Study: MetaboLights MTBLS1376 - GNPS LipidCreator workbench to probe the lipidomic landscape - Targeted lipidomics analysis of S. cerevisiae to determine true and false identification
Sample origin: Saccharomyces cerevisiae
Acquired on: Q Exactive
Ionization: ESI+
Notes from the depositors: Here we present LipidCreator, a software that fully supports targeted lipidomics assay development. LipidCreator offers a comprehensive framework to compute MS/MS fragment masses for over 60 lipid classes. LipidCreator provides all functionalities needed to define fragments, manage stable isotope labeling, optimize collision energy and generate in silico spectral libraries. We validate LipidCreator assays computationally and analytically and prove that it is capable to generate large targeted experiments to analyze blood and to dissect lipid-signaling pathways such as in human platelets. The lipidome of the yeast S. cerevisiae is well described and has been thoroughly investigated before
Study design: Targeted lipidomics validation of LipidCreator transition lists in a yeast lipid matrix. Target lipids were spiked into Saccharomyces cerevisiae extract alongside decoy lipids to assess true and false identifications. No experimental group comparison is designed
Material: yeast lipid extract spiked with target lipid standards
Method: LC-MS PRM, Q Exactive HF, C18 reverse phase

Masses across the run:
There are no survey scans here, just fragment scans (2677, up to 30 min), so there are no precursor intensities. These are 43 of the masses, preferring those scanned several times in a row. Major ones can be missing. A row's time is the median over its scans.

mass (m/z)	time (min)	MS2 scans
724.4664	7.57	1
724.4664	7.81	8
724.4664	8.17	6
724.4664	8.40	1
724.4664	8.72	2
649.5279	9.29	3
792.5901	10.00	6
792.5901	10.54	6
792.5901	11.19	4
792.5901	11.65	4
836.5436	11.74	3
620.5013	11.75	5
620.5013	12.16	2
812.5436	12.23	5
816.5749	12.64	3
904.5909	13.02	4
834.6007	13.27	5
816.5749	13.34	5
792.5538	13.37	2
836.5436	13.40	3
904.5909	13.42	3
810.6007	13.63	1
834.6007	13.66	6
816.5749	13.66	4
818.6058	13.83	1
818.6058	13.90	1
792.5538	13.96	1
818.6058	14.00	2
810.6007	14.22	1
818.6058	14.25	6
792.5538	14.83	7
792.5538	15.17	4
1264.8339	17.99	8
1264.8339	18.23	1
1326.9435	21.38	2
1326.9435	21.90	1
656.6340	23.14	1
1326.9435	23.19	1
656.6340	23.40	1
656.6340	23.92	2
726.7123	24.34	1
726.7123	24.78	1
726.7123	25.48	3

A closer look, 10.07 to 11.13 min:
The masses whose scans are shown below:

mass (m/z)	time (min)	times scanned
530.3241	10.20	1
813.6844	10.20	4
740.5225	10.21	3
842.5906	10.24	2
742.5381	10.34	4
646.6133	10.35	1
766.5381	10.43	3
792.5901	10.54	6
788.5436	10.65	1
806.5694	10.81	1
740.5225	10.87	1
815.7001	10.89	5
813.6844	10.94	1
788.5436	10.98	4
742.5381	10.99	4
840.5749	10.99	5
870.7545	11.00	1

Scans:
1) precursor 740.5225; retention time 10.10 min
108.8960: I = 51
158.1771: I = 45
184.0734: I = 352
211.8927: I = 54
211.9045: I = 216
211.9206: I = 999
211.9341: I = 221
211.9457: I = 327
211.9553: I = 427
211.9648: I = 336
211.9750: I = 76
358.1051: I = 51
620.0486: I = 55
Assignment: Tentative composition C41H75NO8P+. A better scan would help confirm this. Much of the strong signal is not assigned to this ion.

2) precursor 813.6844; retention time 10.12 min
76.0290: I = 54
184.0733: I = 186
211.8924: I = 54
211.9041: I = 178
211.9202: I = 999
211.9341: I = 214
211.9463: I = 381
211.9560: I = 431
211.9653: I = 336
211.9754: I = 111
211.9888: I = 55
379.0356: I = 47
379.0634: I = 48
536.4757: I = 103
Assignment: Tentative composition C47H94N2O6P+. Much of the strong signal is not assigned to this ion.

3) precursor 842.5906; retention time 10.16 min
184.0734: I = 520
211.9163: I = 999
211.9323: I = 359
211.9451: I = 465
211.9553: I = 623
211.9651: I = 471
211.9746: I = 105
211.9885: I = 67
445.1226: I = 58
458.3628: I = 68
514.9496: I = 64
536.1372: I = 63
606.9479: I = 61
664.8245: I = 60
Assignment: Tentative composition C46H85NO10P+. A better scan would help confirm this. Much of the strong signal is not assigned to this ion.

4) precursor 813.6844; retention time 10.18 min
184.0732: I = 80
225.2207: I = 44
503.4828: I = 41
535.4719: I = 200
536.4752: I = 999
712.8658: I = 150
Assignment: Tentative composition C47H94N2O6P+.

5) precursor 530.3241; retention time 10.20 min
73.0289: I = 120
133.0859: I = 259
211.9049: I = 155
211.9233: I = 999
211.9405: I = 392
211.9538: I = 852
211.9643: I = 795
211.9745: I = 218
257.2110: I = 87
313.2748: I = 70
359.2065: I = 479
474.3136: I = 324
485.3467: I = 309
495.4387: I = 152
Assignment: By mass alone: 133.0859 C6H13O3+, 73.0289 C3H5O2+. Commonly read as 133.0859 (polyethylene glycol unit), though other structures fit.

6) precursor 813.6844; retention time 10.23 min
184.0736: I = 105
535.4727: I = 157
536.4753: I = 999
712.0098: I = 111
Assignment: Tentative composition C47H94N2O6P+.

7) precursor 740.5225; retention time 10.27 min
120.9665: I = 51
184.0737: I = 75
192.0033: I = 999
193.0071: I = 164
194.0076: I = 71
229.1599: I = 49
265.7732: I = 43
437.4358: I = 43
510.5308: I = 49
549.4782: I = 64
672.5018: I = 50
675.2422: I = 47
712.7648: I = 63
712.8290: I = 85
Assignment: Tentative composition C41H75NO8P+. Likely class: Glycerophospholipids.
Peak formulas, by exact mass:
  184.0737 = C5H15NO4P+
  437.4358 = C29H57O2+

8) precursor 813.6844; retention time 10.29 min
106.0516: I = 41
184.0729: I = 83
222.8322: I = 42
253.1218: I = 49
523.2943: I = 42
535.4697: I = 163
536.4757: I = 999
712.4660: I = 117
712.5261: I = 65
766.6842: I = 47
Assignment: Tentative composition C47H94N2O6P+.

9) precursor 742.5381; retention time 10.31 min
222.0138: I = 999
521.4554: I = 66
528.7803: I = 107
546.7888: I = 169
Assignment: Tentative composition C41H77NO8P+. The call may need more than this one scan.

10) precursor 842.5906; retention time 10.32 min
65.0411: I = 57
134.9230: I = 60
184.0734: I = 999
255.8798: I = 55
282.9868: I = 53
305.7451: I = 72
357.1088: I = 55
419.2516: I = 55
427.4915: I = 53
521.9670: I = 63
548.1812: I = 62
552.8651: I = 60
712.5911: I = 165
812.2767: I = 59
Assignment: Tentative composition C46H85NO10P+.
Peak formulas, by exact mass:
  184.0734 = C5H15NO4P+

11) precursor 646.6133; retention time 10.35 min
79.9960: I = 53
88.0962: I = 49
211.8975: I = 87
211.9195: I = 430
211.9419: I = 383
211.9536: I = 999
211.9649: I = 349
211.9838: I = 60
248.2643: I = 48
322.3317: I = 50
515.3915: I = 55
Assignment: Reads as inorganic or metal-containing ion.

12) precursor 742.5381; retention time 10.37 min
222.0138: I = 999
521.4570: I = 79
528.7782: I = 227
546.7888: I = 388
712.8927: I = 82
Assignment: Tentative composition C41H77NO8P+. The call may need more than this one scan.

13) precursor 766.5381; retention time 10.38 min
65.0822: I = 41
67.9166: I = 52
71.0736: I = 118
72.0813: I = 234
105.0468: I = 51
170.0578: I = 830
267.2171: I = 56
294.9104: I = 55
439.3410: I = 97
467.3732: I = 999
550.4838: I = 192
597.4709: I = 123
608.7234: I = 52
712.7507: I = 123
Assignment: [M+H]+ of C43H76NO8P; a weak lead is CCC=CCC=CCC=CCC=CCCCCC(=O)OC(COC(=O)CCCCCCCC=CCCCCCCCC)COP(=O)(O)OCCN(C)C or something close to it. Likely class: Glycerophospholipids.
Peak formulas, by exact mass:
  72.0813 = C4H10N+
  170.0578 = C4H13NO4P+
  439.3410 = C26H47O5+
  467.3732 = C28H51O5+
  550.4838 = C34H64NO4+

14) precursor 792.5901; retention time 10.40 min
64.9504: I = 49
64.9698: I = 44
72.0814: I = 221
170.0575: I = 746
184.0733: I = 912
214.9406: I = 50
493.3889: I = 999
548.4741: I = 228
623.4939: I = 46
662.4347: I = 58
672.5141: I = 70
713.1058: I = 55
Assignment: Level 3: PC O-38:6 | C46H82NO7P | [M+H]+.
Peak formulas, by exact mass:
  72.0814 = C4H10N+
  170.0575 = C4H13NO4P+
  184.0733 = C5H15NO4P+
  672.5141 = C41H71NO4P+

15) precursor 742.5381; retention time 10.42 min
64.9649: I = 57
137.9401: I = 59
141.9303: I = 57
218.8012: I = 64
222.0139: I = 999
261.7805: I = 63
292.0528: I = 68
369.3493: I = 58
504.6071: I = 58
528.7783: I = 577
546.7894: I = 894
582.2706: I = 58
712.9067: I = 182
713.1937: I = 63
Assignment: Tentative composition C41H77NO8P+. The call may need more than this one scan. Much of the strong signal is not assigned to this ion.

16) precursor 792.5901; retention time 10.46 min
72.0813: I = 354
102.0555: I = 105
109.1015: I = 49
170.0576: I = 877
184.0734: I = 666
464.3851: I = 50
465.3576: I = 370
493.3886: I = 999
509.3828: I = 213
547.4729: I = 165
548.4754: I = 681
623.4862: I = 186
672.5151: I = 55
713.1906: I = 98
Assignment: Lipid: PC O-38:6 (C46H82NO7P, [M+H]+).
Peak formulas, by exact mass:
  72.0813 = C4H10N+
  102.0555 = C4H8NO2+
  109.1015 = C8H13+
  170.0576 = C4H13NO4P+
  184.0734 = C5H15NO4P+
  547.4729 = C35H63O4+

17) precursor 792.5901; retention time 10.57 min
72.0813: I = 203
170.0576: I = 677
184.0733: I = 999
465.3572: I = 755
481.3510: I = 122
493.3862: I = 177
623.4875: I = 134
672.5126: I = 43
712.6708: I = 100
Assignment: ether phosphatidylcholine; PC O-38:6; C46H82NO7P; [M+H]+.
Peak formulas, by exact mass:
  72.0813 = C4H10N+
  170.0576 = C4H13NO4P+
  184.0733 = C5H15NO4P+
  672.5126 = C41H71NO4P+

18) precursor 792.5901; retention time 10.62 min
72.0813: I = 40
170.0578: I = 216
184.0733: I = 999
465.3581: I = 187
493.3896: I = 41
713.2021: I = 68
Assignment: [M+H]+ of PC O-38:6, C46H82NO7P (rule-based lipid annotation).
Peak formulas, by exact mass:
  72.0813 = C4H10N+
  170.0578 = C4H13NO4P+
  184.0733 = C5H15NO4P+

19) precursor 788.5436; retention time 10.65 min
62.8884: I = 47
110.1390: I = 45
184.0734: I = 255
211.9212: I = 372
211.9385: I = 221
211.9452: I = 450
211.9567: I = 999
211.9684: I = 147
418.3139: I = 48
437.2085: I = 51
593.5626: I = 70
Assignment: Ion formula C42H79NO10P+; adduct and structure open. A better scan would help confirm this. Much of the strong signal is not assigned to this ion.

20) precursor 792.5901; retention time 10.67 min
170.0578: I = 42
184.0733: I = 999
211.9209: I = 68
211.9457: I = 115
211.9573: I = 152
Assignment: ether phosphatidylcholine; PC O-38:6; C46H82NO7P; [M+H]+. Only the total of carbons and double bonds is known.
Peak formulas, by exact mass:
  170.0578 = C4H13NO4P+
  184.0733 = C5H15NO4P+

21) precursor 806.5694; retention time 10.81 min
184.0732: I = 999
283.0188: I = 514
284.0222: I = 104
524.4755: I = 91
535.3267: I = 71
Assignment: phosphatidylcholine; PC 38:6; C46H80NO8P; [M+H]+.
Peak formulas, by exact mass:
  184.0732 = C5H15NO4P+

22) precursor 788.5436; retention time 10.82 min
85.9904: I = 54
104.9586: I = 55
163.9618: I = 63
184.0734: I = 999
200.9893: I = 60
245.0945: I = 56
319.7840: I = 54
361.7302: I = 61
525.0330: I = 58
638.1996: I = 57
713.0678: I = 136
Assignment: Ion formula C42H79NO10P+; adduct and structure open. Likely class: Glycerophospholipids.
Peak formulas, by exact mass:
  184.0734 = C5H15NO4P+
  245.0945 = C11H18O4P+

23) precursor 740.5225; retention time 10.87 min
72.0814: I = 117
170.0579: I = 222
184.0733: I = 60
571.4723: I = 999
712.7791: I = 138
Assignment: C41H75NO8P+; most likely C41H74NO8P as [M+H]+. No structure assigned. Likely class: Glycerophospholipids.
Ranked candidates for C41H74NO8P [M+H]+:
  CCC=CCC=CCC=CCCCCCCCC(=O)OC(COC(=O)CCCCCCCC=CCCCCCC)COP(=O)(O)OCCN(C)C (0.05)
  CCC=CCC=CCC=CCCCCCCCC(=O)OCC(COP(=O)(O)OCCN(C)C)OC(=O)CCCCCCCC=CCCCCCC (0.05)
  something else (0.90)
Peak formulas, by exact mass:
  72.0814 = C4H10N+
  170.0579 = C4H13NO4P+
  184.0733 = C5H15NO4P+
  571.4723 = C37H63O4+

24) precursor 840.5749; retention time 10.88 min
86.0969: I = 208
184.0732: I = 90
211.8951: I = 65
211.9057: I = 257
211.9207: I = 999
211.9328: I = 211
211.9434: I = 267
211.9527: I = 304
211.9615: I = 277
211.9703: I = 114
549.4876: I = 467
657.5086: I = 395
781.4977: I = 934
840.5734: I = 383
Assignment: Tentative composition C46H83NO10P+. The call may need more than this one scan.

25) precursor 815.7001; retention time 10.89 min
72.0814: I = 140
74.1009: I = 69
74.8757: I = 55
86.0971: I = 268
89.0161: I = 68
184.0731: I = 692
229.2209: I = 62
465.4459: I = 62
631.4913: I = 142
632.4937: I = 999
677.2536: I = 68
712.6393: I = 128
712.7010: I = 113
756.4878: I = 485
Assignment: [M+H]+ of SM 42:1;O2, C47H95N2O6P (rule-based lipid annotation). Only the total of carbons and double bonds is known.
Peak formulas, by exact mass:
  72.0814 = C4H10N+
  86.0971 = C5H12N+
  184.0731 = C5H15NO4P+

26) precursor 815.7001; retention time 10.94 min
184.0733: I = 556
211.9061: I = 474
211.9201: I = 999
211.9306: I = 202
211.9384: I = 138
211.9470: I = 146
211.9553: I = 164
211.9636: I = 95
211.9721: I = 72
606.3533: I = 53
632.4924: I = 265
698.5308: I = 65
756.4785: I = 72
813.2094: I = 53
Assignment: Fragments are those of a sphingomyelin. Mass fits SM 42:1;O2, C47H95N2O6P, as [M+H]+.
Peak formulas, by exact mass:
  184.0733 = C5H15NO4P+

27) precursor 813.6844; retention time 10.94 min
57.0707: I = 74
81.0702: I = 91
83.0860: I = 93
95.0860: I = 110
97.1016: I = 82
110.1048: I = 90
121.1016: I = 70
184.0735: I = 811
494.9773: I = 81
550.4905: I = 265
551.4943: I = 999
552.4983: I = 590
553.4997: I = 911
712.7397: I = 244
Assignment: Level 3: SM 42:2;O2 | C47H93N2O6P | [M+H]+.
Peak formulas, by exact mass:
  57.0707 = C4H9+
  81.0702 = C6H9+
  83.0860 = C6H11+
  95.0860 = C7H11+
  97.1016 = C7H13+
  121.1016 = C9H13+
  184.0735 = C5H15NO4P+

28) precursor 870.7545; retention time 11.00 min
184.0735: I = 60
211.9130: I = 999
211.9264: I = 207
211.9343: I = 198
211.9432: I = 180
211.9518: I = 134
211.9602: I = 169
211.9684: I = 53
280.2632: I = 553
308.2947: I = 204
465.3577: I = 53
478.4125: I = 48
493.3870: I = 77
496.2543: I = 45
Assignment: Tentative composition C55H100NO6+. Much of the strong signal is not assigned to this ion.

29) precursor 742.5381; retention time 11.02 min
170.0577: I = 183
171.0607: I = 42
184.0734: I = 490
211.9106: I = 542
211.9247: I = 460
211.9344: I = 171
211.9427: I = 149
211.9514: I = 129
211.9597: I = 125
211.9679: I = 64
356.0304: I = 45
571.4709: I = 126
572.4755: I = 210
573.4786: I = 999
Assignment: C41H77NO8P+; most likely C41H76NO8P as [M+H]+. No structure assigned. Likely class: Glycerophospholipids.
Peak formulas, by exact mass:
  170.0577 = C4H13NO4P+
  184.0734 = C5H15NO4P+
  571.4709 = C37H63O4+

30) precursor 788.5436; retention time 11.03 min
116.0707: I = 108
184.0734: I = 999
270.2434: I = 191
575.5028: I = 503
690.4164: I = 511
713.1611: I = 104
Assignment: Tentatively the lipid PS 36:2 (C42H78NO10P, [M+H]+).
Peak formulas, by exact mass:
  116.0707 = C5H10NO2+
  184.0734 = C5H15NO4P+
  270.2434 = C16H32NO2+
  575.5028 = C37H67O4+

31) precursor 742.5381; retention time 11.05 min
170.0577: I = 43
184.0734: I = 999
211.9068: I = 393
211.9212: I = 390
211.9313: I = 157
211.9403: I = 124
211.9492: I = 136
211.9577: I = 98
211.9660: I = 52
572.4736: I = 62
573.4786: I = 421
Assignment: Ion formula C41H77NO8P+; adduct and structure open. Likely class: Glycerophospholipids.
Peak formulas, by exact mass:
  170.0577 = C4H13NO4P+
  184.0734 = C5H15NO4P+

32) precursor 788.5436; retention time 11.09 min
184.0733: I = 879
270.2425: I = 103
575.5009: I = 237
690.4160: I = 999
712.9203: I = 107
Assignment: Tentative composition C42H79NO10P+.

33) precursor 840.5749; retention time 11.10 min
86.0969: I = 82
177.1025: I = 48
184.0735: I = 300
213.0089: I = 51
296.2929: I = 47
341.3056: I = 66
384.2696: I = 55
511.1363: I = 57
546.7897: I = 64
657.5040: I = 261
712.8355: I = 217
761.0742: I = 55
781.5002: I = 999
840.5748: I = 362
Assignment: Tentatively the lipid PS 40:4 (C46H82NO10P, [M+H]+). The call may need more than this one scan.
Peak formulas, by exact mass:
  86.0969 = C5H12N+
  184.0735 = C5H15NO4P+
  341.3056 = C21H41O3+
  384.2696 = C28H34N+
  781.5002 = C43H74O10P+ (loss of C3H9N)
  840.5748 = C46H83NO10P+ precursor

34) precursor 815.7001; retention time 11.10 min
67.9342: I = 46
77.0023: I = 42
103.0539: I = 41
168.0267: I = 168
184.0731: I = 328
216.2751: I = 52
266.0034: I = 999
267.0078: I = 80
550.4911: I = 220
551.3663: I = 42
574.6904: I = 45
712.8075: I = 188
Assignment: Tentative composition C47H96N2O6P+. A better scan would help confirm this.

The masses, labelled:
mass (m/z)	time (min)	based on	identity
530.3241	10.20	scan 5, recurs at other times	unassigned (perhaps background, or a peak's tail)
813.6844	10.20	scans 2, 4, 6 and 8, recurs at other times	tentatively C47H94N2O6P+ (the spectrum may be mixed) (perhaps background, or a peak's tail)
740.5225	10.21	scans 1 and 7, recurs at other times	tentatively C41H75NO8P+ (the spectrum may be mixed) (perhaps background, or a peak's tail)
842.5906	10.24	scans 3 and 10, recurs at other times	tentatively C46H85NO10P+ (the spectrum may be mixed) (perhaps background, or a peak's tail)
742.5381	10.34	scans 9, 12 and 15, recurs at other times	tentatively C41H77NO8P+ (perhaps background, or a peak's tail)
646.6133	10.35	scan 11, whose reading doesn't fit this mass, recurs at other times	unassigned (perhaps background, or a peak's tail)
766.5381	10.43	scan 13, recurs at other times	tentatively CCC=CCC=CCC=CCC=CCCCCC(=O)OC(COC(=O)CCCCCCCC=CCCCCCCCC)COP(=O)(O)OCCN(C)C or an isomer, C43H76NO8P [M+H]+ (perhaps background, or a peak's tail)
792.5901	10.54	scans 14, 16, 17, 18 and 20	PC O-38:6, C46H82NO7P [M+H]+
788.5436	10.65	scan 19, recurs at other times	probably C42H79NO10P+ (the spectrum may be mixed) (perhaps background, or a peak's tail)
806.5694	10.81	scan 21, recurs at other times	PC 38:6, C46H80NO8P [M+H]+ (perhaps background, or a peak's tail)
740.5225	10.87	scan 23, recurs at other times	probably C41H74NO8P [M+H]+ (perhaps background, or a peak's tail)
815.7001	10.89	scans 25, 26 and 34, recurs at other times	SM 42:1;O2, C47H95N2O6P [M+H]+ (perhaps background, or a peak's tail)
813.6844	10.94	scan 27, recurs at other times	SM 42:2;O2, C47H93N2O6P [M+H]+ (perhaps background, or a peak's tail)
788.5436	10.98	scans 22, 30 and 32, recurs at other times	tentatively PS 36:2, C42H78NO10P [M+H]+ (perhaps background, or a peak's tail)
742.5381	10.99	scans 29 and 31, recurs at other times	probably C41H76NO8P [M+H]+ (perhaps background, or a peak's tail)
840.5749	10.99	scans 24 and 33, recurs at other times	tentatively PS 40:4, C46H82NO10P [M+H]+ (perhaps background, or a peak's tail)
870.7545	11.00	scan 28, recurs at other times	tentatively C55H100NO6+ (the spectrum may be mixed) (perhaps background, or a peak's tail)